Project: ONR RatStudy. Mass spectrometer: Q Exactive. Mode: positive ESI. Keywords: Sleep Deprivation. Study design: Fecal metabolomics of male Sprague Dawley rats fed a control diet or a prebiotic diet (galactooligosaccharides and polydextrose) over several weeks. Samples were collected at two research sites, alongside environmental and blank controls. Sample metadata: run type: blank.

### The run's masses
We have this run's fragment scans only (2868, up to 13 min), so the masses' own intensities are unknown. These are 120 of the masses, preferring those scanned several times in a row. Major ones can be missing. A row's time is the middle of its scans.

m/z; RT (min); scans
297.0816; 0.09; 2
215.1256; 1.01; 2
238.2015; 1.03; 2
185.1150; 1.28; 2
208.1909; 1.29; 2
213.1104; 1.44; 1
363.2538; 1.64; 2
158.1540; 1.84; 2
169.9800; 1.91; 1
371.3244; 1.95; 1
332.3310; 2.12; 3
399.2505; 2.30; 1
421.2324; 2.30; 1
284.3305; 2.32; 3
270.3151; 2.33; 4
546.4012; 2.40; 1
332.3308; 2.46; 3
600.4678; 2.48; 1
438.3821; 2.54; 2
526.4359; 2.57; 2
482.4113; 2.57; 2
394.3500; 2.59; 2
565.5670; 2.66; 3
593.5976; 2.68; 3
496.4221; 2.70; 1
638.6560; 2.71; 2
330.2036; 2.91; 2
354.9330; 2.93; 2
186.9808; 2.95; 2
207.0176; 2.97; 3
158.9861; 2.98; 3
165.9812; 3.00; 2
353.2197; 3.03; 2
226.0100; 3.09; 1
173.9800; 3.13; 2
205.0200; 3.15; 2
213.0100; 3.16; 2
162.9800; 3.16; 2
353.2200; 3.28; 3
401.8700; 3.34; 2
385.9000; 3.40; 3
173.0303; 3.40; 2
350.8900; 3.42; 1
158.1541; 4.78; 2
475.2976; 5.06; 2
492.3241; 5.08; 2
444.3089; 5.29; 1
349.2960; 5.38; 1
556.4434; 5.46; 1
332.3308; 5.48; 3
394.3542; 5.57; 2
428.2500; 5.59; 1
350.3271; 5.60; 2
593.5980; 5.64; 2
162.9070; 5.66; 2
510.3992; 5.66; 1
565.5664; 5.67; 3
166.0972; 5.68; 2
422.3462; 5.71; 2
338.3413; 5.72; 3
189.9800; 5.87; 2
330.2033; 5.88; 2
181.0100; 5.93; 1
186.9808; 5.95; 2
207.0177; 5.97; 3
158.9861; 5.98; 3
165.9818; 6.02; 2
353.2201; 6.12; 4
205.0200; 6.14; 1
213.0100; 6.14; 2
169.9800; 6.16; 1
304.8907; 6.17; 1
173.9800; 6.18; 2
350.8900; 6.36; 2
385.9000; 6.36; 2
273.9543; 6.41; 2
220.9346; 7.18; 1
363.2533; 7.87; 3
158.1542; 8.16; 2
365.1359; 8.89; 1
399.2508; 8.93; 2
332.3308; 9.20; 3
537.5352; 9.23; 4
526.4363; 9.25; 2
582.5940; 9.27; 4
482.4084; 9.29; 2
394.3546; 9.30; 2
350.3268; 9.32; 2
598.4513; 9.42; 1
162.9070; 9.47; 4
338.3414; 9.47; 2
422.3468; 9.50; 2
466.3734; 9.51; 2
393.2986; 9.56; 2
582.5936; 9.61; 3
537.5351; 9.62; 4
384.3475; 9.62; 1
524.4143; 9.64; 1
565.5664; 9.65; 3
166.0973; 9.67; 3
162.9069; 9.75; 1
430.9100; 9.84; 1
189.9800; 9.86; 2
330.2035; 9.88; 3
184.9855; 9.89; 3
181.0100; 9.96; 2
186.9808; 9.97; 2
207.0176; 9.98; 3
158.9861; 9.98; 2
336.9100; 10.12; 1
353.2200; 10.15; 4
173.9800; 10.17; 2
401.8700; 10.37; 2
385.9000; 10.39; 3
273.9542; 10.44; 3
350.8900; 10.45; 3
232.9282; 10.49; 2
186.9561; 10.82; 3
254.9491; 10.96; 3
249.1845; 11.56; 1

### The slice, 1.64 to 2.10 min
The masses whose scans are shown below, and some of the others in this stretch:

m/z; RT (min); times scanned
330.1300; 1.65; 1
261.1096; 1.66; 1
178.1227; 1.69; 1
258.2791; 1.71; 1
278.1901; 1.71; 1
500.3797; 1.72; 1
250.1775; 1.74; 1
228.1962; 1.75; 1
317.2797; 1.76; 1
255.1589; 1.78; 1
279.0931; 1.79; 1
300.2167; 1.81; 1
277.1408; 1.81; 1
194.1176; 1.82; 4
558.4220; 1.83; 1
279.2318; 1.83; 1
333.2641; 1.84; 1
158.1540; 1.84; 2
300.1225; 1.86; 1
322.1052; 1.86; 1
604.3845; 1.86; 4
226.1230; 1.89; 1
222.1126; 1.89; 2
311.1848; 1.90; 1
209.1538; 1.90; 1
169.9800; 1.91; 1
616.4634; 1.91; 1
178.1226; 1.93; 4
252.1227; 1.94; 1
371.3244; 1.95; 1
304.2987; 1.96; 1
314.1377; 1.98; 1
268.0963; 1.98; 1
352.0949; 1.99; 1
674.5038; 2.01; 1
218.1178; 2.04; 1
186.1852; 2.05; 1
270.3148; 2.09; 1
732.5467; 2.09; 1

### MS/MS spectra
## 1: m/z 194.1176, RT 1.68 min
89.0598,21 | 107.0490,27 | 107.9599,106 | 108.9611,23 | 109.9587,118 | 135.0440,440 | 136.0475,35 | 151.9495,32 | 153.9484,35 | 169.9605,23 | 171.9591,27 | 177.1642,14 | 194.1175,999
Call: The ion is C11H16NO2+.
Peak assignments: m/z 107.0490 C7H7O+ loss of C4H9NO | m/z 135.0440 C8H7O2+ loss of C3H9N | m/z 194.1175 C11H16NO2+ precursor

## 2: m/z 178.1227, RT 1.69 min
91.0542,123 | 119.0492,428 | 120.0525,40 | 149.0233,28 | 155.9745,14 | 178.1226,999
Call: The ion is C11H16NO+.
Peak assignments: m/z 91.0542 C7H7+ loss of C4H9NO | m/z 119.0492 C8H7O+ loss of C3H9N | m/z 178.1226 C11H16NO+ precursor

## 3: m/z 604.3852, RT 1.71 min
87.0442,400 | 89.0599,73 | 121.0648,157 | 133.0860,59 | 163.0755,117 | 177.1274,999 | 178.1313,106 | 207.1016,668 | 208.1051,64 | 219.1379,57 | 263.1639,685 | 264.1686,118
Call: [M+NH4]+ of C34H50O8: Cc1cc(CCC(=O)OCCOCCOCCOC(=O)CCc2cc(C)c(O)c(C(C)(C)C)c2)cc(C(C)(C)C)c1O, or an isomer much like it. Likely class: Benzene and substituted derivatives.
Chance of each structure for C34H50O8 [M+NH4]+: Cc1cc(CCC(=O)OCCOCCOCCOC(=O)CCc2cc(C)c(O)c(C(C)(C)C)c2)cc(C(C)(C)C)c1O: 0.43 | not listed: 0.57
Peak assignments: m/z 87.0442 C4H7O2+ | m/z 121.0648 C8H9O+ | m/z 163.0755 C10H11O2+ | m/z 177.1274 C12H17O+ | m/z 207.1016 C12H15O3+ | m/z 219.1379 C14H19O2+ | m/z 263.1639 C16H23O3+

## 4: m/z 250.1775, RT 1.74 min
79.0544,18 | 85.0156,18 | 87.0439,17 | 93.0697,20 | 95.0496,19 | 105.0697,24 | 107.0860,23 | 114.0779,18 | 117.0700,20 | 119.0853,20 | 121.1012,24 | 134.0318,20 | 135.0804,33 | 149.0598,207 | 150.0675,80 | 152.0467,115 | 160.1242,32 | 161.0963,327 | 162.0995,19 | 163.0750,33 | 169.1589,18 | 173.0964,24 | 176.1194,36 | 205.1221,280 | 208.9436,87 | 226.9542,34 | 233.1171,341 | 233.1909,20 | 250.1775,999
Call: The ion is C13H25NNaO2+. Another ion of the same compound would help confirm this. Some main peaks are unassigned, so the spectrum may be mixed.

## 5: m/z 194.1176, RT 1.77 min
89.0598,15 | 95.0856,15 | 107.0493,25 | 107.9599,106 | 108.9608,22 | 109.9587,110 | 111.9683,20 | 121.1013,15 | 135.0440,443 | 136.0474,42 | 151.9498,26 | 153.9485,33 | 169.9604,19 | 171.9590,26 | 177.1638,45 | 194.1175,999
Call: The ion is C11H16NO2+.
Peak assignments: m/z 107.0493 C7H7O+ loss of C4H9NO | m/z 135.0440 C8H7O2+ loss of C3H9N | m/z 194.1175 C11H16NO2+ precursor

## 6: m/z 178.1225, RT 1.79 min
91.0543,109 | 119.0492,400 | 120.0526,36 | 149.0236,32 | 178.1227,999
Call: The ion is C11H16NO+.
Peak assignments: m/z 91.0543 C7H7+ loss of C4H9NO | m/z 119.0492 C8H7O+ loss of C3H9N | m/z 178.1227 C11H16NO+ precursor

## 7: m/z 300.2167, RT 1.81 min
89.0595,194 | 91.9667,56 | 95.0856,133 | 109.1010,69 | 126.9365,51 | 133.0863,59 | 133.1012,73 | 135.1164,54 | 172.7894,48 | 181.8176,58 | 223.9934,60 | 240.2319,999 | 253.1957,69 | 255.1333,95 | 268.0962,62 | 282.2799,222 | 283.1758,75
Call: Ion formula probably C16H30NO4+.
Peak assignments: m/z 95.0856 C7H11+ | m/z 109.1010 C8H13+ loss of C8H17NO4 | m/z 133.1012 C10H13+ | m/z 135.1164 C10H15+ loss of C6H15NO4

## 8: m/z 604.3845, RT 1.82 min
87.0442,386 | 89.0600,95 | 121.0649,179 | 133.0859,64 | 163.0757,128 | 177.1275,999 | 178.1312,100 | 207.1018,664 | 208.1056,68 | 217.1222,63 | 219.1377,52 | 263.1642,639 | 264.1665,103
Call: [M+NH4]+ of C34H50O8: Cc1cc(CCC(=O)OCCOCCOCCOC(=O)CCc2cc(C)c(O)c(C(C)(C)C)c2)cc(C(C)(C)C)c1O, or an isomer much like it. Likely class: Benzene and substituted derivatives.
Chance of each structure for C34H50O8 [M+NH4]+: Cc1cc(CCC(=O)OCCOCCOCCOC(=O)CCc2cc(C)c(O)c(C(C)(C)C)c2)cc(C(C)(C)C)c1O: 0.42 | not listed: 0.58
Peak assignments: m/z 87.0442 C4H7O2+ | m/z 121.0649 C8H9O+ | m/z 163.0757 C10H11O2+ | m/z 177.1275 C12H17O+ | m/z 207.1018 C12H15O3+ | m/z 217.1222 C14H17O2+ | m/z 219.1377 C14H19O2+ | m/z 263.1642 C16H23O3+

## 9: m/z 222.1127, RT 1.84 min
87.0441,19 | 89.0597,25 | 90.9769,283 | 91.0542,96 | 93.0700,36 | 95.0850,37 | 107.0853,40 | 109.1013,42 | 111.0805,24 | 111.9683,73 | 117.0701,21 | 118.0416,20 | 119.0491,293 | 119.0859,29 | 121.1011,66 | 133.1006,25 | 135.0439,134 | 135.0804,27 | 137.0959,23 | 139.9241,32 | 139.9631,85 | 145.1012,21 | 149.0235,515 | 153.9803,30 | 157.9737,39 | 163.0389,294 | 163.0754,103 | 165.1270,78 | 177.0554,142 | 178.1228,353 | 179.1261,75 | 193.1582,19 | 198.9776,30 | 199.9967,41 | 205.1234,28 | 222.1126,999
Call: The ion is C12H16NO3+.
Peak assignments: m/z 91.0542 C7H7+ loss of C5H9NO3 | m/z 93.0700 C7H9+ loss of C5H7NO3 | m/z 95.0850 C7H11+ loss of C5H5NO3 | m/z 107.0853 C8H11+ loss of C4H5NO3 | m/z 109.1013 C8H13+ loss of C4H3NO3 | m/z 111.0805 C7H11O+ loss of C5H5NO2 | m/z 117.0701 C9H9+ loss of C3H7NO3 | m/z 119.0491 C8H7O+ loss of C4H9NO2 | m/z 119.0859 C9H11+ loss of C3H5NO3 | m/z 121.1011 C9H13+ loss of C3H3NO3 | m/z 133.1006 C10H13+ loss of C2H3NO3 | m/z 135.0439 C8H7O2+ loss of C4H9NO | m/z 135.0804 C9H11O+ loss of C3H5NO2 | m/z 137.0959 C9H13O+ loss of C3H3NO2 | m/z 145.1012 C11H13+ loss of CH3NO3 | m/z 149.0235 C8H5O3+ loss of C4H11N | m/z 163.0389 C9H7O3+ loss of C3H9N | m/z 163.0754 C10H11O2+ loss of C2H5NO | m/z 177.0554 C10H9O3+ loss of C2H7N | m/z 178.1228 C11H16NO+ loss of CO2 | m/z 222.1126 C12H16NO3+ precursor

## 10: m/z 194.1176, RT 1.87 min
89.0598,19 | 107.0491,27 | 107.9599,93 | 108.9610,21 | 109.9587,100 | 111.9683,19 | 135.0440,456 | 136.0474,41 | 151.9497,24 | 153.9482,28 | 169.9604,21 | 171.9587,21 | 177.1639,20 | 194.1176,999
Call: The ion is C11H16NO2+.
Peak assignments: m/z 107.0491 C7H7O+ loss of C4H9NO | m/z 135.0440 C8H7O2+ loss of C3H9N | m/z 194.1176 C11H16NO2+ precursor

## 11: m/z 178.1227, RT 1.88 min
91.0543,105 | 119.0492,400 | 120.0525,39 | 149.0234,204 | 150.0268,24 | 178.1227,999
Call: The ion is C11H16NO+.
Peak assignments: m/z 91.0543 C7H7+ loss of C4H9NO | m/z 119.0492 C8H7O+ loss of C3H9N | m/z 178.1227 C11H16NO+ precursor

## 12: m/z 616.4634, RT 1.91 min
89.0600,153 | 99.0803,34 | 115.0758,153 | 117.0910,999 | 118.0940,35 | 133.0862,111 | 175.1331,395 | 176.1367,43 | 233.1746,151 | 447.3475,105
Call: Likely PPG (10), CC(O)COC(C)COC(C)COC(C)COC(C)COC(C)COC(C)COC(C)COC(C)COC(C)CO or a close isomer (C30H62O11, [M+NH4]+). Likely class: Organooxygen compounds.
Chance of each structure for C30H62O11 [M+NH4]+: PPG (10), CC(O)COC(C)COC(C)COC(C)COC(C)COC(C)COC(C)COC(C)COC(C)COC(C)CO: 0.24 | CC(O)COC(C)COC(C)COC(C)COC(C)COCC(C)OCC(C)OCC(C)OCC(C)OCC(C)O: 0.05 | not listed: 0.71
Peak assignments: m/z 89.0600 C4H9O2+ | m/z 115.0758 C6H11O2+ | m/z 117.0910 C6H13O2+ | m/z 133.0862 C6H13O3+ | m/z 175.1331 C9H19O3+ | m/z 233.1746 C12H25O4+

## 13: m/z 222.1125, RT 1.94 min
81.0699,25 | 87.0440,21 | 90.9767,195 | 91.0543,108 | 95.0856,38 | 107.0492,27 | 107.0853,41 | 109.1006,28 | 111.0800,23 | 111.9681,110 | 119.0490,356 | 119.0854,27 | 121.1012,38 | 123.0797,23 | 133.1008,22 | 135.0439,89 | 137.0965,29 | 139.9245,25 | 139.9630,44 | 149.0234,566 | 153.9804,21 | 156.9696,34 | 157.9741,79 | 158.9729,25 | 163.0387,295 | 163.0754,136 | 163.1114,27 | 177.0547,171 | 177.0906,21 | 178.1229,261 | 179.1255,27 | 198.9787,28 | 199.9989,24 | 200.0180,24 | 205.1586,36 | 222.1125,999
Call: The ion is C12H16NO3+.
Peak assignments: m/z 81.0699 C6H9+ loss of C6H7NO3 | m/z 91.0543 C7H7+ loss of C5H9NO3 | m/z 95.0856 C7H11+ loss of C5H5NO3 | m/z 107.0492 C7H7O+ loss of C5H9NO2 | m/z 107.0853 C8H11+ loss of C4H5NO3 | m/z 109.1006 C8H13+ loss of C4H3NO3 | m/z 119.0490 C8H7O+ loss of C4H9NO2 | m/z 119.0854 C9H11+ loss of C3H5NO3 | m/z 121.1012 C9H13+ loss of C3H3NO3 | m/z 135.0439 C8H7O2+ loss of C4H9NO | m/z 137.0965 C9H13O+ loss of C3H3NO2 | m/z 149.0234 C8H5O3+ loss of C4H11N | m/z 163.0387 C9H7O3+ loss of C3H9N | m/z 163.0754 C10H11O2+ loss of C2H5NO | m/z 163.1114 C11H15O+ loss of CHNO2 | m/z 177.0547 C10H9O3+ loss of C2H7N | m/z 178.1229 C11H16NO+ loss of CO2 | m/z 222.1125 C12H16NO3+ precursor

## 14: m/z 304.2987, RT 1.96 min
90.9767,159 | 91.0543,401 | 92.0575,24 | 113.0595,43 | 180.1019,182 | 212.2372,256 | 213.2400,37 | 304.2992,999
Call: Likely Benzododecinium, CCCCCCCCCCCC[N+](C)(C)Cc1ccccc1 or a close isomer (C21H38N, [M]+). Likely class: Benzene and substituted derivatives. This scan alone may not settle the call.
Peak assignments: m/z 91.0543 C7H7+ | m/z 212.2372 C14H30N+ loss of C7H8 | m/z 304.2992 C21H38N+ precursor

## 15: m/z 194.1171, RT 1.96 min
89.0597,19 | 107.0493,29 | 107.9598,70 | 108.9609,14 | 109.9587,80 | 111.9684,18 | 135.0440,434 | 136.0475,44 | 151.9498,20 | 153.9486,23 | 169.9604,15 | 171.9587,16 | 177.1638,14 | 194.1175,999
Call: The ion is C11H16NO2+.
Peak assignments: m/z 107.0493 C7H7O+ loss of C4H9NO | m/z 135.0440 C8H7O2+ loss of C3H9N | m/z 194.1175 C11H16NO2+ precursor

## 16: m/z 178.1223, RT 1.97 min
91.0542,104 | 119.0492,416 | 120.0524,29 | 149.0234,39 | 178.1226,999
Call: The ion is C11H16NO+.
Peak assignments: m/z 91.0542 C7H7+ loss of C4H9NO | m/z 119.0492 C8H7O+ loss of C3H9N | m/z 178.1226 C11H16NO+ precursor

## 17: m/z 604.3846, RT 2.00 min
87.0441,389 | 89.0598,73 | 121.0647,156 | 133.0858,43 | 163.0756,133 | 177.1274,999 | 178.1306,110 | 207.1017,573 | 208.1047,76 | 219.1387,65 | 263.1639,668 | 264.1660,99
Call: [M+NH4]+ of C34H50O8: Cc1cc(CCC(=O)OCCOCCOCCOC(=O)CCc2cc(C)c(O)c(C(C)(C)C)c2)cc(C(C)(C)C)c1O, or an isomer much like it. Likely class: Benzene and substituted derivatives.
Chance of each structure for C34H50O8 [M+NH4]+: Cc1cc(CCC(=O)OCCOCCOCCOC(=O)CCc2cc(C)c(O)c(C(C)(C)C)c2)cc(C(C)(C)C)c1O: 0.43 | not listed: 0.57
Peak assignments: m/z 87.0441 C4H7O2+ | m/z 121.0647 C8H9O+ | m/z 163.0756 C10H11O2+ | m/z 177.1274 C12H17O+ | m/z 207.1017 C12H15O3+ | m/z 219.1387 C14H19O2+ | m/z 263.1639 C16H23O3+

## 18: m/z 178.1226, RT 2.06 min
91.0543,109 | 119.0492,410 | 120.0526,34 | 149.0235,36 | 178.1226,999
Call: The ion is C11H16NO+.
Peak assignments: m/z 91.0543 C7H7+ loss of C4H9NO | m/z 119.0492 C8H7O+ loss of C3H9N | m/z 178.1226 C11H16NO+ precursor

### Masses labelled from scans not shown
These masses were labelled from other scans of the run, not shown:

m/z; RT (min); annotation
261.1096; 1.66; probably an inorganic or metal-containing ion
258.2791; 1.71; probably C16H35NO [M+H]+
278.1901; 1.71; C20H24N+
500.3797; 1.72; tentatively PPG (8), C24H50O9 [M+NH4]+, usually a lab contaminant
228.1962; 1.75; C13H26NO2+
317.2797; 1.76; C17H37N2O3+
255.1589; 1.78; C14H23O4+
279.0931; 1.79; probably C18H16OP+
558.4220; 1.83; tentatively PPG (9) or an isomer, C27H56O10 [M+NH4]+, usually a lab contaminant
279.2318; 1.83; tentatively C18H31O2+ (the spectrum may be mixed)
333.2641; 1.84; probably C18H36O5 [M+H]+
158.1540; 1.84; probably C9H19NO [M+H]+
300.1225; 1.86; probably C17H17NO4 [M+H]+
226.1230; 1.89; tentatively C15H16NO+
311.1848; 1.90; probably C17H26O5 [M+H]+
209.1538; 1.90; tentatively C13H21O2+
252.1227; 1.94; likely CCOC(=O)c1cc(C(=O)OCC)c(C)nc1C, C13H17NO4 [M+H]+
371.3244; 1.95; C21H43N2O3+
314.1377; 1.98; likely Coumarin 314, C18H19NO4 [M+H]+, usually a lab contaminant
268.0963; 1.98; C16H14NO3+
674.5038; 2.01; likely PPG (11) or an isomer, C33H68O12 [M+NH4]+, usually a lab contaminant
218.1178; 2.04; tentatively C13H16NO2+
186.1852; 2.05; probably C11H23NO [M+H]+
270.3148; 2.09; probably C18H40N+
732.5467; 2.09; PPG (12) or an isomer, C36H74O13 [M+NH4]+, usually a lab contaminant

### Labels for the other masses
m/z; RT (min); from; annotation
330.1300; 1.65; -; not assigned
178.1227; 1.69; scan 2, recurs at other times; C11H16NO+ (perhaps background, or a peak's tail)
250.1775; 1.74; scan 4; probably C13H25NNaO2+ (the spectrum may be mixed)
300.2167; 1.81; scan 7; tentatively C16H30NO4+
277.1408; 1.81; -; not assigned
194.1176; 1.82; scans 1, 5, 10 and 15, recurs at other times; C11H16NO2+ (perhaps background, or a peak's tail)
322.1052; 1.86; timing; probably [M+Na]+ of the molecule that gives 300.1225 (C17H17NO4)
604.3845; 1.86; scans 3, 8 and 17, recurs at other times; Cc1cc(CCC(=O)OCCOCCOCCOC(=O)CCc2cc(C)c(O)c(C(C)(C)C)c2)cc(C(C)(C)C)c1O or an isomer, C34H50O8 [M+NH4]+, usually a lab contaminant (perhaps background, or a peak's tail)
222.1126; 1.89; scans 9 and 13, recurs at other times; C12H16NO3+ (perhaps background, or a peak's tail)
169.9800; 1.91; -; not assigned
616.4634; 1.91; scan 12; likely PPG (10) or an isomer, C30H62O11 [M+NH4]+, usually a lab contaminant
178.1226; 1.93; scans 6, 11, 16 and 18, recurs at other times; C11H16NO+ (perhaps background, or a peak's tail)
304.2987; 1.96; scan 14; likely Benzododecinium or an isomer, C21H38N [M]+, usually a lab contaminant
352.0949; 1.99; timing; probably [M+K]+ of the molecule that gives 314.1377 (likely Coumarin 314), usually a lab contaminant

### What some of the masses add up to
- At 1.86 min, 2 masses probably come from one molecule, C17H17NO4: 300.1225 [M+H]+ and 322.1052 [M+Na]+.
- At 1.98 min, 2 masses probably come from one molecule, likely Coumarin 314 (C18H19NO4), usually a lab contaminant: 314.1377 [M+H]+ and 352.0949 [M+K]+.